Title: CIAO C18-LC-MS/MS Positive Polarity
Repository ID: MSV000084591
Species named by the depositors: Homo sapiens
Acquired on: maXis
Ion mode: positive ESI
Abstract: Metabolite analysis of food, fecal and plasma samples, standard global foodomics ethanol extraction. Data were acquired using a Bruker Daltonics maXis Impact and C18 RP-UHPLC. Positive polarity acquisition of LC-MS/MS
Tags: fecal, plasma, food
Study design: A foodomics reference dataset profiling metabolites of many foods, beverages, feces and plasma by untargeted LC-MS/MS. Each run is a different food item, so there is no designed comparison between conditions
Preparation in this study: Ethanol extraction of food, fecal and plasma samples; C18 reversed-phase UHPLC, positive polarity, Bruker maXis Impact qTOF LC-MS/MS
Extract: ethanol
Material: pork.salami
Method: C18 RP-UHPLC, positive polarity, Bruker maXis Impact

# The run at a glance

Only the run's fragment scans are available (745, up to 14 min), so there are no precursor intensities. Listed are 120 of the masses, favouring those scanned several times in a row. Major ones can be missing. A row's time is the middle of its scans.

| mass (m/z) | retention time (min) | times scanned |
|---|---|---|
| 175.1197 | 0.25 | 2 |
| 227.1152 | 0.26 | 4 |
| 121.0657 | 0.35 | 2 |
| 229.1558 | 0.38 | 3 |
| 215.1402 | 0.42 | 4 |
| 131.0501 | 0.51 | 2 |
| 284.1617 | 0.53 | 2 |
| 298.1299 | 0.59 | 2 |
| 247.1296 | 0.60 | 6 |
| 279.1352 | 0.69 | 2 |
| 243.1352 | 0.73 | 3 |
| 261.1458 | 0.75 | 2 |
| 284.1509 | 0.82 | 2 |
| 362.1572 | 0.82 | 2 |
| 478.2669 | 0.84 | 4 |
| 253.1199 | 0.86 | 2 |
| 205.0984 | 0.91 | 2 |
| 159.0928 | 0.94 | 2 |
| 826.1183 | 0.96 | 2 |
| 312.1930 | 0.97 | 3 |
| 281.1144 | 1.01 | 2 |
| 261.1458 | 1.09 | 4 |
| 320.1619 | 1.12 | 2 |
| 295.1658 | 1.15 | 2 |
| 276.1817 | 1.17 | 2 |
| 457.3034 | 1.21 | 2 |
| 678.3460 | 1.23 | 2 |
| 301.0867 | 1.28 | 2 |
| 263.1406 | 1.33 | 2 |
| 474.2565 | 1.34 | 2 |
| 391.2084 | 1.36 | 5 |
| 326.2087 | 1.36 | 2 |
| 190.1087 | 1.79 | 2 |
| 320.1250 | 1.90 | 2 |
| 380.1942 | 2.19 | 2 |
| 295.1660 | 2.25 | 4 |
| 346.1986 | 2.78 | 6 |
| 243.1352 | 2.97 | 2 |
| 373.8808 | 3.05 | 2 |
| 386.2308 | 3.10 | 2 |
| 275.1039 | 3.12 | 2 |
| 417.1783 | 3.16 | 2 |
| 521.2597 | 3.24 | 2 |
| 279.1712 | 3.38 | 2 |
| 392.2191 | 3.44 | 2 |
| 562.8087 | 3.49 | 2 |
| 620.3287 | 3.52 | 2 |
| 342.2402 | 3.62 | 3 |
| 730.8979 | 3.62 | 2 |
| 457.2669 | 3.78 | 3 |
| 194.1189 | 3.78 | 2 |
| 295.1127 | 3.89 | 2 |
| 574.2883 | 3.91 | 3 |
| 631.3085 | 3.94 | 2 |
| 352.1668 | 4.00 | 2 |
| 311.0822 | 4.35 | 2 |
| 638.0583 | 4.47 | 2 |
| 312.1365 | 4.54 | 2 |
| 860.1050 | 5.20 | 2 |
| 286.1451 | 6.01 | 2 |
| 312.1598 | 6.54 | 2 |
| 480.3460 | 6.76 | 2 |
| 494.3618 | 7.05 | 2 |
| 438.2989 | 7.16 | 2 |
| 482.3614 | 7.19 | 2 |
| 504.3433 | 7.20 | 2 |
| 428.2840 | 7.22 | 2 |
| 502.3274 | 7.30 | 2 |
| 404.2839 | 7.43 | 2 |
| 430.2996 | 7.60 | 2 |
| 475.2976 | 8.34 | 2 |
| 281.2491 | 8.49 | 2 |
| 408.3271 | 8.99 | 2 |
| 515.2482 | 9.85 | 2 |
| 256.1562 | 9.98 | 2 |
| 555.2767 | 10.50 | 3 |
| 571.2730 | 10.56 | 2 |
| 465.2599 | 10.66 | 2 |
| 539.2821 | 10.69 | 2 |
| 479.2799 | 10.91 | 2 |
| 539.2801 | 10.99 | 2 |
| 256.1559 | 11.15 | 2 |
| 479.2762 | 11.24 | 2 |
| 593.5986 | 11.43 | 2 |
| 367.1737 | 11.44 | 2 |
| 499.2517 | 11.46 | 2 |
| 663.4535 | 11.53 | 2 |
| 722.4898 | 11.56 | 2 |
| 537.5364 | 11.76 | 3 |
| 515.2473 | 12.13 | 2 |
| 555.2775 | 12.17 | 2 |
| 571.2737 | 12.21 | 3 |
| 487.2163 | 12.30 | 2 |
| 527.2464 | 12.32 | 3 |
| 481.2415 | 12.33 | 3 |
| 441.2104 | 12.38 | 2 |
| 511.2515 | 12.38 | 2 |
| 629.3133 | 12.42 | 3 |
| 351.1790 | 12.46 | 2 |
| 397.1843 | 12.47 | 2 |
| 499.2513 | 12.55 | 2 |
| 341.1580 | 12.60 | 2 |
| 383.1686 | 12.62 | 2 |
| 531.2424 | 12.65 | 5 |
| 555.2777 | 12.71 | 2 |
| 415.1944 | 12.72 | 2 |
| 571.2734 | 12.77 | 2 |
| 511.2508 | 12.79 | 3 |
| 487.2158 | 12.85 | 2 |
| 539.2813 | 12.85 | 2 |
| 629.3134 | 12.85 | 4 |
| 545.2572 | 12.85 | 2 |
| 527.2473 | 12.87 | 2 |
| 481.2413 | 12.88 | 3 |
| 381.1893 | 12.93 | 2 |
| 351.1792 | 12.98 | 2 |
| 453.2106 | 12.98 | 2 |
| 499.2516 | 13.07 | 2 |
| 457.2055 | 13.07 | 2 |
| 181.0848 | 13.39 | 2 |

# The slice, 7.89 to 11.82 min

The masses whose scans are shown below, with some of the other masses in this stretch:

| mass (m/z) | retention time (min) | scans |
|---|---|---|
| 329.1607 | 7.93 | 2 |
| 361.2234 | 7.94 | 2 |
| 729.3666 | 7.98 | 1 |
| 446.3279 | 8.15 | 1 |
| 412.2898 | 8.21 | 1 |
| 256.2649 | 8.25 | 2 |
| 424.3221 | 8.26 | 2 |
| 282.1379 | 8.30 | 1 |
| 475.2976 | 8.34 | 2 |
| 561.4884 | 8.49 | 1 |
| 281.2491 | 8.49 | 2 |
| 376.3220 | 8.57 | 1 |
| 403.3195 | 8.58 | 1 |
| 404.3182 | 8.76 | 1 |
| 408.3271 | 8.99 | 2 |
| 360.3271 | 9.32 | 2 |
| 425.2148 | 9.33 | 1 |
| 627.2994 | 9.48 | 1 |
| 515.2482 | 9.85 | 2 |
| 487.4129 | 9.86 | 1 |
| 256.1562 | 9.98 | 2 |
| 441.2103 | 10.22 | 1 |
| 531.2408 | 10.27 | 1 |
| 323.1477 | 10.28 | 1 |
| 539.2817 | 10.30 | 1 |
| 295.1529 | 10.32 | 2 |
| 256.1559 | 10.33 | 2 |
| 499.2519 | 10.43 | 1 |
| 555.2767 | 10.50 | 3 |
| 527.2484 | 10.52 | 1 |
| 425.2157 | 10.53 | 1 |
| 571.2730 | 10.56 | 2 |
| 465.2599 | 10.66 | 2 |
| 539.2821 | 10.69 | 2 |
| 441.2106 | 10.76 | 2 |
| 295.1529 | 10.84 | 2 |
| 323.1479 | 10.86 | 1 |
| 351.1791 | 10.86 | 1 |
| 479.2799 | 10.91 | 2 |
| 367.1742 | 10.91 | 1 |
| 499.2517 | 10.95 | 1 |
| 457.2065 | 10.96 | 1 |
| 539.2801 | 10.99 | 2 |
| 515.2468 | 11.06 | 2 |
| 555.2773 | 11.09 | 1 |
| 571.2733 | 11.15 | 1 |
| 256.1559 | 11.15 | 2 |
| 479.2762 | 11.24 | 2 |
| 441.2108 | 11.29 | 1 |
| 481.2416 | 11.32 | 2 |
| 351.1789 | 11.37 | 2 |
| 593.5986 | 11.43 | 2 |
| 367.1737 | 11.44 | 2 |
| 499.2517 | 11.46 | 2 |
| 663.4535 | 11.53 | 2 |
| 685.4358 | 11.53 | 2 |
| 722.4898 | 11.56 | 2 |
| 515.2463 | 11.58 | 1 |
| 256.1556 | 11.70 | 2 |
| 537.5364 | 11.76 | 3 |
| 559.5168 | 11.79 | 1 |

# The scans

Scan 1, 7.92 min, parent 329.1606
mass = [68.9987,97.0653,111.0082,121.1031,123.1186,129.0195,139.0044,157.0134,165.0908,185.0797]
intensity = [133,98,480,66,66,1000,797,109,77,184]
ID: Ion C16H25O7+, likely [M+H]+ of C16H24O7; structure open. (p = 0.81). Likely class: Carboxylic acids and derivatives.
Peak assignments: 68.9987 C3HO2+ | 97.0653 C6H9O+ | 111.0082 C5H3O3+ | 121.1031 C9H13+ | 123.1186 C9H15+ | 129.0195 C5H5O4+ | 157.0134 C6H5O5+

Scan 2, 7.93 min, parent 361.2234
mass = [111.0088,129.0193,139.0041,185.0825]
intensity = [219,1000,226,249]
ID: Neutral formula C18H32O7 ([M+H]+); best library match Tributyl citrate, SMILES CCCCOC(=O)CC(O)(CC(=O)OCCCC)C(=O)OCCCC. Class: Organic acids and derivatives > Carboxylic acids and derivatives.
Peak assignments: 111.0088 C5H3O3+ | 129.0193 C5H5O4+ | 185.0825 C9H13O4+

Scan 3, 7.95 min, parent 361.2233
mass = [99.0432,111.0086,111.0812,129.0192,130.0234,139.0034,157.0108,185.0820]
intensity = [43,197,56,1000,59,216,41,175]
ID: [M+H]+ of C18H32O7, probably Tributyl citrate, CCCCOC(=O)CC(O)(CC(=O)OCCCC)C(=O)OCCCC. (p = 0.79). Likely class: Carboxylic acids and derivatives.
Peak assignments: 111.0086 C5H3O3+ | 111.0812 C7H11O+ | 129.0192 C5H5O4+ | 185.0820 C9H13O4+
Chance of each structure for C18H32O7 [M+H]+: Tributyl citrate, CCCCOC(=O)CC(O)(CC(=O)OCCCC)C(=O)OCCCC, p=79% | dibutyl 2-(1-butylperoxyethenyl)-2-hydroxybutanedioate, C=C(OOCCCC)C(O)(CC(=O)OCCCC)C(=O)OCCCC, p=5% | tris(2-methylpropyl) 2-hydroxypropane-1,2,3-tricarboxylate, CC(C)COC(=O)CC(O)(CC(=O)OCC(C)C)C(=O)OCC(C)C, p=4% | something else, p=12%

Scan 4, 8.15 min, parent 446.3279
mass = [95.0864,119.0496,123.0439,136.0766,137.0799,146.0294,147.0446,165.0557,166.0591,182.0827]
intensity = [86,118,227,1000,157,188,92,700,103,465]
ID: The ion is C27H44NO4+. (p = 1.00). Likely class: Carboxylic acids and derivatives.
Peak assignments: 95.0864 C7H11+ | 119.0496 C8H7O+ | 123.0439 C7H7O2+ | 136.0766 C8H10NO+ | 147.0446 C9H7O2+ | 165.0557 C9H9O3+ | 182.0827 C9H12NO3+

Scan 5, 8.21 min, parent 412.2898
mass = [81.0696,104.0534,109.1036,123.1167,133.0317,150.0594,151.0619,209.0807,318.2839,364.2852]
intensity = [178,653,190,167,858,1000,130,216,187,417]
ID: Tentatively the lipid FA 18:2 amide of methionine (C23H41NO3S, [M+H]+). (p = 0.57).
Peak assignments: 81.0696 C6H9+ | 104.0534 C4H10NS+ | 123.1167 C9H15+ | 133.0317 C5H9O2S+ | 150.0594 C5H12NO2S+ | 364.2852 C22H38NO3+

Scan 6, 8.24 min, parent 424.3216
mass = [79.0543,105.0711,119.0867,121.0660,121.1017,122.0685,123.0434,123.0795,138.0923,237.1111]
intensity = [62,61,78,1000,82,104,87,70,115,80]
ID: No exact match. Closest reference: FA 20:4 amide of phenethylamine ([M+H]+ 408.3261), shifted by +15.9949 (+O). Formula C28H41NO2, [M+H]+. The link is tentative.
Peak assignments: 79.0543 C6H7+ | 105.0711 C8H9+ | 119.0867 C9H11+ | 121.0660 C8H9O+ | 121.1017 C9H13+ | 138.0923 C8H12NO+

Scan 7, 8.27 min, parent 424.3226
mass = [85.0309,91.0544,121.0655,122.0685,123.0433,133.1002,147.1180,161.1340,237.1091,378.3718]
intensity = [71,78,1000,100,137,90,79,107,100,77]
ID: The ion is C28H42NO2+. (p = 0.98).
Peak assignments: 91.0544 C7H7+ | 121.0655 C8H9O+ | 147.1180 C11H15+ | 161.1340 C12H17+

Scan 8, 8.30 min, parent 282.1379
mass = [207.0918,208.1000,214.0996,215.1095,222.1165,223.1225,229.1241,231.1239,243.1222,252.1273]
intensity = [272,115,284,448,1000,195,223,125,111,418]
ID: Losses from the precursor: CH2O to 252.1273, C2H4O2 to 222.1165.

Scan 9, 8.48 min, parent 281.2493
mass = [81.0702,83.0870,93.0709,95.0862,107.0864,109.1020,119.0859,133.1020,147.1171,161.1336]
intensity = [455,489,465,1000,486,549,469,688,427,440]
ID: The ion is C18H33O2+. (p = 1.00). Likely class: Fatty Acyls.
Peak assignments: 81.0702 C6H9+ | 83.0870 C6H11+ | 93.0709 C7H9+ | 95.0862 C7H11+ | 107.0864 C8H11+ | 109.1020 C8H13+ | 119.0859 C9H11+ | 133.1020 C10H13+ | 147.1171 C11H15+

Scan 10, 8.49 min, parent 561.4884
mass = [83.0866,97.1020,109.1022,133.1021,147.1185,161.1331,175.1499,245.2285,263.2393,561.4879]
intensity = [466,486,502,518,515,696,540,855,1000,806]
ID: The ion is C36H65O4+. (p = 1.00). Likely class: Fatty Acyls.
Peak assignments: 83.0866 C6H11+ | 97.1020 C7H13+ | 109.1022 C8H13+ | 133.1021 C10H13+ | 147.1185 C11H15+ | 161.1331 C12H17+ | 175.1499 C13H19+ | 245.2285 C18H29+ | 263.2393 C18H31O+ | 561.4879 C36H65O4+ precursor

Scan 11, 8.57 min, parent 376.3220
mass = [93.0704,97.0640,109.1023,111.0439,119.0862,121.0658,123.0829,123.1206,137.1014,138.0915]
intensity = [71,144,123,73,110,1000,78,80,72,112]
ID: [M+H]+ of C24H41NO2; a weak lead is N-[2-(4-hydroxyphenyl)ethyl]hexadecanamide, CCCCCCCCCCCCCCCC(=O)NCCc1ccc(O)cc1 or something close to it. (p = 0.59).
Peak assignments: 93.0704 C7H9+ | 109.1023 C8H13+ | 111.0439 C6H7O2+ | 119.0862 C9H11+ | 121.0658 C8H9O+ | 138.0915 C8H12NO+
Chance of each structure for C24H41NO2 [M+H]+: N-[2-(4-hydroxyphenyl)ethyl]hexadecanamide, CCCCCCCCCCCCCCCC(=O)NCCc1ccc(O)cc1, p=17% | CCCCCCCCCCCCCCCC(=O)NCCc1cccc(O)c1 (in silico), p=4% | something else, p=79%

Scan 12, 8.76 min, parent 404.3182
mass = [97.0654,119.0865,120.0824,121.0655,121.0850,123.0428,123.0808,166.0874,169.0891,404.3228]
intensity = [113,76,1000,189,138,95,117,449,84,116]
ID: [M+H]+ of C25H41NO3; probably Phe-C16:0, CCCCCCCCCCCCCCCC(=O)NC(Cc1ccccc1)C(=O)O or a near isomer. (p = 0.77).
Peak assignments: 97.0654 C6H9O+ | 119.0865 C9H11+ | 120.0824 C8H10N+ | 121.0655 C8H9O+ | 123.0808 C8H11O+ | 166.0874 C9H12NO2+ | 404.3228 C25H42NO3+ precursor

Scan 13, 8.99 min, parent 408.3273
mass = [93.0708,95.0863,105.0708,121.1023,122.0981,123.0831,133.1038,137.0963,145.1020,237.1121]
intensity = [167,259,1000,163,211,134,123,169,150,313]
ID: Ion C28H42NO+, likely [M+H]+ of C28H41NO; structure open. (p = 0.94).
Peak assignments: 93.0708 C7H9+ | 95.0863 C7H11+ | 105.0708 C8H9+ | 121.1023 C9H13+ | 122.0981 C8H12N+ | 137.0963 C9H13O+ | 145.1020 C11H13+

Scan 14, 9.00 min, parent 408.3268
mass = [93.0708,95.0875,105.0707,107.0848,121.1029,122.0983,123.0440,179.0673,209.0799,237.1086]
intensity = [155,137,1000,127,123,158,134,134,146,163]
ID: Tentatively the lipid FA 20:4 amide of phenethylamine (C28H41NO, [M+H]+). (p = 0.58).
Peak assignments: 93.0708 C7H9+ | 95.0875 C7H11+ | 105.0707 C8H9+ | 121.1029 C9H13+ | 122.0983 C8H12N+

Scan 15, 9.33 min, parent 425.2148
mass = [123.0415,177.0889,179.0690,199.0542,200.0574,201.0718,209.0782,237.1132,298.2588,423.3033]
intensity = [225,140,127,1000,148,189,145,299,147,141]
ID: Unknown.

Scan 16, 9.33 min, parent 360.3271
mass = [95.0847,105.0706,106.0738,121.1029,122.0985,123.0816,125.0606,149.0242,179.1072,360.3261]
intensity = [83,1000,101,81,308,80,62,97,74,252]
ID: Tentative formulas, best first: C24H42NO+, score 0.71. The first would be C24H41NO as [M+H]+. If C24H42NO+: peaks explained: 123.0816 C8H11O+, 122.0985 C8H12N+, 121.1029 C9H13+, 105.0706 C8H9+.

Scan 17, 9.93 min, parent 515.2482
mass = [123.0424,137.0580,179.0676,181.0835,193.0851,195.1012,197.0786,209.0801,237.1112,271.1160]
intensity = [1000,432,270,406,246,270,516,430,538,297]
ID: Best ion formula, uncertain: C21H35N6O9+. The call may need more than this one scan. (p = 0.72).
Peak assignments: 193.0851 C7H9N6O+ | 195.1012 C7H11N6O+ | 209.0801 C7H9N6O2+

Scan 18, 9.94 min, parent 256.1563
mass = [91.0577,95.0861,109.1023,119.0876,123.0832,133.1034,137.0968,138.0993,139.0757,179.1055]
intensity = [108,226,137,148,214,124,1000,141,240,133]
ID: The ion is C13H22NO4+. (p = 0.97).
Peak assignments: 95.0861 C7H11+ | 109.1023 C8H13+ | 119.0876 C9H11+ | 133.1034 C10H13+ | 137.0968 C9H13O+ | 139.0757 C8H11O2+

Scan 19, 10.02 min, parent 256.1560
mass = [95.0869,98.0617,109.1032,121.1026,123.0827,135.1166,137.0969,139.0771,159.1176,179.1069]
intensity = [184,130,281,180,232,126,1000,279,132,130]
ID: The ion is C13H22NO4+. (p = 0.97).
Peak assignments: 95.0869 C7H11+ | 98.0617 C5H8NO+ | 109.1032 C8H13+ | 121.1026 C9H13+ | 137.0969 C9H13O+ | 139.0771 C8H11O2+ | 159.1176 C12H15+ | 179.1069 C11H15O2+

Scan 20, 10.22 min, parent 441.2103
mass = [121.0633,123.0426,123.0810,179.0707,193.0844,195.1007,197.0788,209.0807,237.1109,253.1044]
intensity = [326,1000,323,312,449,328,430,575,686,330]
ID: Ion C20H34NaO9+, likely [M+Na]+ of C20H34O9; structure open. A better scan would help confirm this. (p = 0.80).
Peak assignments: 121.0633 C6H10NaO+ | 123.0426 C5H8NaO2+ | 123.0810 C8H11O+ | 179.0707 C10H11O3+ | 193.0844 C9H14NaO3+ | 195.1007 C9H16NaO3+ | 197.0788 C8H14NaO4+ | 209.0807 C9H14NaO4+ | 237.1109 C11H18NaO4+

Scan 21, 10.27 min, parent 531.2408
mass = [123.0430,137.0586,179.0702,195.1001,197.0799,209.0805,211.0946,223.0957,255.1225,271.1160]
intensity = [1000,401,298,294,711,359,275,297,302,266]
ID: Unknown.

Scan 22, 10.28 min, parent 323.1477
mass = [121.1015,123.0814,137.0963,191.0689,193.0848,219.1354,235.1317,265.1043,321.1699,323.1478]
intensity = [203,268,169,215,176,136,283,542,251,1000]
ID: Best ion formula, uncertain: C15H24NaO6+. The call may need more than this one scan. (p = 0.63).
Peak assignments: 121.1015 C9H13+ | 123.0814 C8H11O+ | 137.0963 C9H13O+ | 191.0689 C9H12NaO3+ | 193.0848 C9H14NaO3+ | 235.1317 C12H20NaO3+ | 323.1478 C15H24NaO6+ precursor

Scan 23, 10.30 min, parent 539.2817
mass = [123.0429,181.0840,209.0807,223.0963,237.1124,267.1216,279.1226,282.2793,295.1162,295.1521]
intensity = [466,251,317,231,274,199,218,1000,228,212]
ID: Unassigned.

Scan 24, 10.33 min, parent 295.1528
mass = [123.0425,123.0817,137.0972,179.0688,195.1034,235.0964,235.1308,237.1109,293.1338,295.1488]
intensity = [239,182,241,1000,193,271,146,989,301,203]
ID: Best ion formula, uncertain: C14H24NaO5+. A better scan would help confirm this. (p = 0.73).
Peak assignments: 123.0425 C5H8NaO2+ | 123.0817 C8H11O+ | 137.0972 C9H13O+ | 179.0688 C8H12NaO3+ | 195.1034 C11H15O3+ | 235.0964 C11H16NaO4+ | 235.1308 C12H20NaO3+ | 237.1109 C11H18NaO4+
Chance of each structure for C14H24O5 [M+Na]+: 1,2-bis[(4S)-2,2-dimethyl-1,3-dioxolan-4-yl]but-3-en-2-ol, C=CC(O)(CC1COC(C)(C)O1)C1COC(C)(C)O1, p=10% | something else, p=90%

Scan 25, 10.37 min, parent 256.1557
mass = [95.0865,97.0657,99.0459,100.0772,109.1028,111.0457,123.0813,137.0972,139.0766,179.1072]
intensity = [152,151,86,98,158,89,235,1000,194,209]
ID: The ion is C13H22NO4+. (p = 0.97).
Peak assignments: 95.0865 C7H11+ | 97.0657 C6H9O+ | 99.0459 C5H7O2+ | 100.0772 C5H10NO+ | 109.1028 C8H13+ | 111.0457 C6H7O2+ | 123.0813 C8H11O+ | 137.0972 C9H13O+ | 139.0766 C8H11O2+ | 179.1072 C11H15O2+

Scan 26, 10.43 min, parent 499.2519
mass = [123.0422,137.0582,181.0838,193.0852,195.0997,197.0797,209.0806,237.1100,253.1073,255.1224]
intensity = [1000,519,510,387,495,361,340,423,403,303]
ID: Tentative formulas, best first: C23H40NaO10+, score 0.10.

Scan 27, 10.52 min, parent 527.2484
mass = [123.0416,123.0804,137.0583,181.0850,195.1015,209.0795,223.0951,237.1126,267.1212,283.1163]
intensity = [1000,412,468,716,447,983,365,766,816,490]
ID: Unassigned.

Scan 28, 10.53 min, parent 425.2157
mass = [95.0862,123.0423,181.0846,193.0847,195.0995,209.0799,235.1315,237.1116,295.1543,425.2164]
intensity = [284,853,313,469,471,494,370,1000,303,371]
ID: Ion C20H34NaO8+, likely [M+Na]+ of C20H34O8; structure open. (p = 0.88).
Peak assignments: 95.0862 C7H11+ | 123.0423 C5H8NaO2+ | 181.0846 C8H14NaO3+ | 193.0847 C9H14NaO3+ | 195.0995 C9H16NaO3+ | 209.0799 C9H14NaO4+ | 235.1315 C12H20NaO3+ | 237.1116 C11H18NaO4+ | 425.2164 C20H34NaO8+ precursor

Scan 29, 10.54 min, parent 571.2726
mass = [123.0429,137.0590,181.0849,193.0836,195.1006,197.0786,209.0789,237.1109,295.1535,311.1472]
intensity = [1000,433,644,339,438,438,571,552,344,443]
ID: No annotation.

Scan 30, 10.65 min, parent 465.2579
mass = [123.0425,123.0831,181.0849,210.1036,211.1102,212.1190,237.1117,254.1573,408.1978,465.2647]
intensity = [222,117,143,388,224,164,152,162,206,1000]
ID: Not annotated.

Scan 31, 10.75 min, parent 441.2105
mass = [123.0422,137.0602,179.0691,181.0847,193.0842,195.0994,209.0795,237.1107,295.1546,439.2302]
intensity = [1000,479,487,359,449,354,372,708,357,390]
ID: Ion C20H34NaO9+, likely [M+Na]+ of C20H34O9; structure open. (p = 0.76).
Peak assignments: 123.0422 C5H8NaO2+ | 137.0602 C8H9O2+ | 179.0691 C8H12NaO3+ | 181.0847 C8H14NaO3+ | 193.0842 C9H14NaO3+ | 195.0994 C9H16NaO3+ | 209.0795 C9H14NaO4+ | 237.1107 C11H18NaO4+ | 295.1546 C14H24NaO5+

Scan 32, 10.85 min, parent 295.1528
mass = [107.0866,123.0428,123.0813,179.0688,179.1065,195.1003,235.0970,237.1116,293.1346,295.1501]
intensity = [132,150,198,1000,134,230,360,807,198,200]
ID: Best ion formula, uncertain: C16H23O5+. The call may need more than this one scan.

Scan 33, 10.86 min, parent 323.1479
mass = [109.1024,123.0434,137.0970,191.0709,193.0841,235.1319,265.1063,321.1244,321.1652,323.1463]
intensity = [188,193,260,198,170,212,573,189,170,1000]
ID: Best ion formula, uncertain: C15H24NaO6+. (p = 0.60).
Peak assignments: 109.1024 C8H13+ | 123.0434 C5H8NaO2+ | 137.0970 C9H13O+ | 193.0841 C9H14NaO3+ | 235.1319 C12H20NaO3+ | 265.1063 C12H18NaO5+ | 323.1463 C15H24NaO6+ precursor

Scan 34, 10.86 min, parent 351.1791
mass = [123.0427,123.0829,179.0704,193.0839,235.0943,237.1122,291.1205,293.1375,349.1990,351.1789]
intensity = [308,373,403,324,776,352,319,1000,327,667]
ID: Ion C17H28NaO6+, likely [M+Na]+ of C17H28O6; structure open. (p = 0.80).
Peak assignments: 123.0427 C5H8NaO2+ | 193.0839 C9H14NaO3+ | 235.0943 C11H16NaO4+ | 237.1122 C11H18NaO4+ | 291.1205 C14H20NaO5+ | 293.1375 C14H22NaO5+ | 351.1789 C17H28NaO6+ precursor

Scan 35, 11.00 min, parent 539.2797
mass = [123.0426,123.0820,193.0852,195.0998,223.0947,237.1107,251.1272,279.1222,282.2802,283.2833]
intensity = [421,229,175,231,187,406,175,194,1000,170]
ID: By mass alone: 123.0820 C8H11O+.

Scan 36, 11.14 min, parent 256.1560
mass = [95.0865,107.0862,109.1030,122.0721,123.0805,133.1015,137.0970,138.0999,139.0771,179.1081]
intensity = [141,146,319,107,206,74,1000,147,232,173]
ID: The ion is C13H22NO4+. (p = 0.97).
Peak assignments: 95.0865 C7H11+ | 107.0862 C8H11+ | 109.1030 C8H13+ | 123.0805 C8H11O+ | 133.1015 C10H13+ | 137.0970 C9H13O+ | 139.0771 C8H11O2+ | 179.1081 C11H15O2+

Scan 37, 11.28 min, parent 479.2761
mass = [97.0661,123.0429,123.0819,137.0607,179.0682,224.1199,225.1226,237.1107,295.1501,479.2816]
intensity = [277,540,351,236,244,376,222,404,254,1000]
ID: By mass alone: 97.0661 C6H9O+.

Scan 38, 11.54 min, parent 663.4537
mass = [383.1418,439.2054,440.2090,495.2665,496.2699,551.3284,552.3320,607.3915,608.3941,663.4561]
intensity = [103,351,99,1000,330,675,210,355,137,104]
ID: C42H63O4P, seen as [M+H]+. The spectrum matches Tris(2,4-di-tert-butylphenyl)phosphate, CC(C)(C)c1ccc(OP(=O)(Oc2ccc(C(C)(C)C)cc2C(C)(C)C)Oc2ccc(C(C)(C)C)cc2C(C)(C)C)c(C(C)(C)C)c1 (MSI level 2).
Peak assignments: 383.1418 C22H24O4P+ | 439.2054 C26H32O4P+ | 495.2665 C30H40O4P+ | 607.3915 C38H56O4P+ | 663.4561 C42H64O4P+ precursor

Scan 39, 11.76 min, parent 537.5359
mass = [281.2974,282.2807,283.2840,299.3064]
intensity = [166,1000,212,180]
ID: [M+H]+ of C34H68N2O2; a weak lead is N-[2-(hexadecanoylamino)ethyl]hexadecanamide, CCCCCCCCCCCCCCCC(=O)NCCNC(=O)CCCCCCCCCCCCCCC or something close to it. (p = 0.68). Likely class: Fatty Acyls.
Peak assignments: 281.2974 C18H37N2+ | 282.2807 C18H36NO+ | 299.3064 C18H39N2O+

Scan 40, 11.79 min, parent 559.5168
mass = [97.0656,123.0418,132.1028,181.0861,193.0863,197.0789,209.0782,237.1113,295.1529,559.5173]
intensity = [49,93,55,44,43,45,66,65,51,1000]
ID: Appears at about the same time as scan 39, and together they fit one molecule, C34H68N2O2, as [M+H]+ there and [M+Na]+ here. So this ion is probably C34H68N2NaO2+.

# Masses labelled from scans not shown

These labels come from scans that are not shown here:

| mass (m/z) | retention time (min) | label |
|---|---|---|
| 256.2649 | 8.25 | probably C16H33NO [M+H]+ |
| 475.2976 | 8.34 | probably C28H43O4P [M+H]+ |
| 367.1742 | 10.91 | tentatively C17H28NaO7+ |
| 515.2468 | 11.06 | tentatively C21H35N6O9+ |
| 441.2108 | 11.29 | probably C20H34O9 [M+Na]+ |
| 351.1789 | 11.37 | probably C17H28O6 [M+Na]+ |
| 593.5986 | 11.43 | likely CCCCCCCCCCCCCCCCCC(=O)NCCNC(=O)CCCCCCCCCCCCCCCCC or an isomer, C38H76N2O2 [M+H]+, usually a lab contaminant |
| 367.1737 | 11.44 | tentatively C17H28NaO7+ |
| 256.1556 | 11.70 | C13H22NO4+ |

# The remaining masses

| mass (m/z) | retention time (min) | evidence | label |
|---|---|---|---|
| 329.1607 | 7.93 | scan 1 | probably C16H24O7 [M+H]+ |
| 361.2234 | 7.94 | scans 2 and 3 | putatively Tributyl citrate, C18H32O7 [M+H]+, usually a lab contaminant |
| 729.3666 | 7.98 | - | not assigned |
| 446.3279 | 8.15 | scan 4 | C27H44NO4+ |
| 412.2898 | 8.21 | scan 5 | tentatively FA 18:2 amide of methionine, C23H41NO3S [M+H]+ |
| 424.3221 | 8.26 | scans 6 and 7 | probably C28H41NO2 [M+H]+ |
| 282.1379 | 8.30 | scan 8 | not assigned |
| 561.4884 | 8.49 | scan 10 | C36H65O4+ |
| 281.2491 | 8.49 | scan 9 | C18H33O2+ |
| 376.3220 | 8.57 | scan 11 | tentatively N-[2-(4-hydroxyphenyl)ethyl]hexadecanamide or an isomer, C24H41NO2 [M+H]+ |
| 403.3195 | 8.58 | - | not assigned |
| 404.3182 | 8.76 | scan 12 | likely Phe-C16:0 or an isomer, C25H41NO3 [M+H]+ |
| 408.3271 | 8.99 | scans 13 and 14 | tentatively FA 20:4 amide of phenethylamine, C28H41NO [M+H]+ |
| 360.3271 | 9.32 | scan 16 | not assigned |
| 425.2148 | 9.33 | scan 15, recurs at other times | not assigned (perhaps background, or a peak's tail) |
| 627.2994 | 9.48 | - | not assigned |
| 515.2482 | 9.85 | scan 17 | tentatively C21H35N6O9+ |
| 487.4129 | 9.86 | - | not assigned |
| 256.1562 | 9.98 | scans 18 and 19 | C13H22NO4+ |
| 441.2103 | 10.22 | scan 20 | probably C20H34O9 [M+Na]+ |
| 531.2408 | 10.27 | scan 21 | not assigned |
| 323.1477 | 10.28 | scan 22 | tentatively C15H24NaO6+ |
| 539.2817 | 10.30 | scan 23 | not assigned |
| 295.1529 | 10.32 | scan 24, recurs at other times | tentatively C14H24NaO5+ (perhaps background, or a peak's tail) |
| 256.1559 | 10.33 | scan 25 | C13H22NO4+ |
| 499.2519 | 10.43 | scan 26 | not assigned |
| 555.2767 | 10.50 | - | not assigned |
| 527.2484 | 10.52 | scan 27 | not assigned |
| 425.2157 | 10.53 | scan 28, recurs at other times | probably C20H34O8 [M+Na]+ (perhaps background, or a peak's tail) |
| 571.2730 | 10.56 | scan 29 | not assigned |
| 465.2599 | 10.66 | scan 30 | not assigned |
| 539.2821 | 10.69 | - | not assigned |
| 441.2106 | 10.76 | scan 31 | probably C20H34O9 [M+Na]+ |
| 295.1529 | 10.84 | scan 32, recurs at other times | tentatively C16H23O5+ (perhaps background, or a peak's tail) |
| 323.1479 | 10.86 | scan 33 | tentatively C15H24NaO6+ |
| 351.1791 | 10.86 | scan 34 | probably C17H28O6 [M+Na]+ |
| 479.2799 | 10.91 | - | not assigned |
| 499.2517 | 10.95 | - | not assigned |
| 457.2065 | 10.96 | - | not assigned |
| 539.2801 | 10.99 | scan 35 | not assigned |
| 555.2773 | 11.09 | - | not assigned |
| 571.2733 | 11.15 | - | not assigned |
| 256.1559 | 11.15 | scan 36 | C13H22NO4+ |
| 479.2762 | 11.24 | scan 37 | not assigned |
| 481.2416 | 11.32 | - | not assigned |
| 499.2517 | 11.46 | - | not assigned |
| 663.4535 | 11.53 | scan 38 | putatively Tris(2,4-di-tert-butylphenyl)phosphate, C42H63O4P [M+H]+, usually a lab contaminant |
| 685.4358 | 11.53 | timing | probably [M+Na]+ of the molecule that gives 663.4535 (putatively Tris(2,4-di-tert-butylphenyl)phosphate), usually a lab contaminant |
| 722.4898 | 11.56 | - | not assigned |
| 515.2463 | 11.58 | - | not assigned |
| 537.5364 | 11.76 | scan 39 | tentatively N-[2-(hexadecanoylamino)ethyl]hexadecanamide or an isomer, C34H68N2O2 [M+H]+, usually a lab contaminant |
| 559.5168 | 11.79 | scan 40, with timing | probably [M+Na]+ of the molecule that gives 537.5364 (tentatively N-[2-(hexadecanoylamino)ethyl]hexadecanamide or an isomer), usually a lab contaminant |

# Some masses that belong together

- At 11.53 min, 2 masses probably come from one molecule, putatively Tris(2,4-di-tert-butylphenyl)phosphate (C42H63O4P), usually a lab contaminant: 663.4535 [M+H]+ and 685.4358 [M+Na]+.
- At 11.76 min, 2 masses probably come from one molecule, tentatively N-[2-(hexadecanoylamino)ethyl]hexadecanamide or an isomer (C34H68N2O2), usually a lab contaminant: 537.5364 [M+H]+ and 559.5168 [M+Na]+.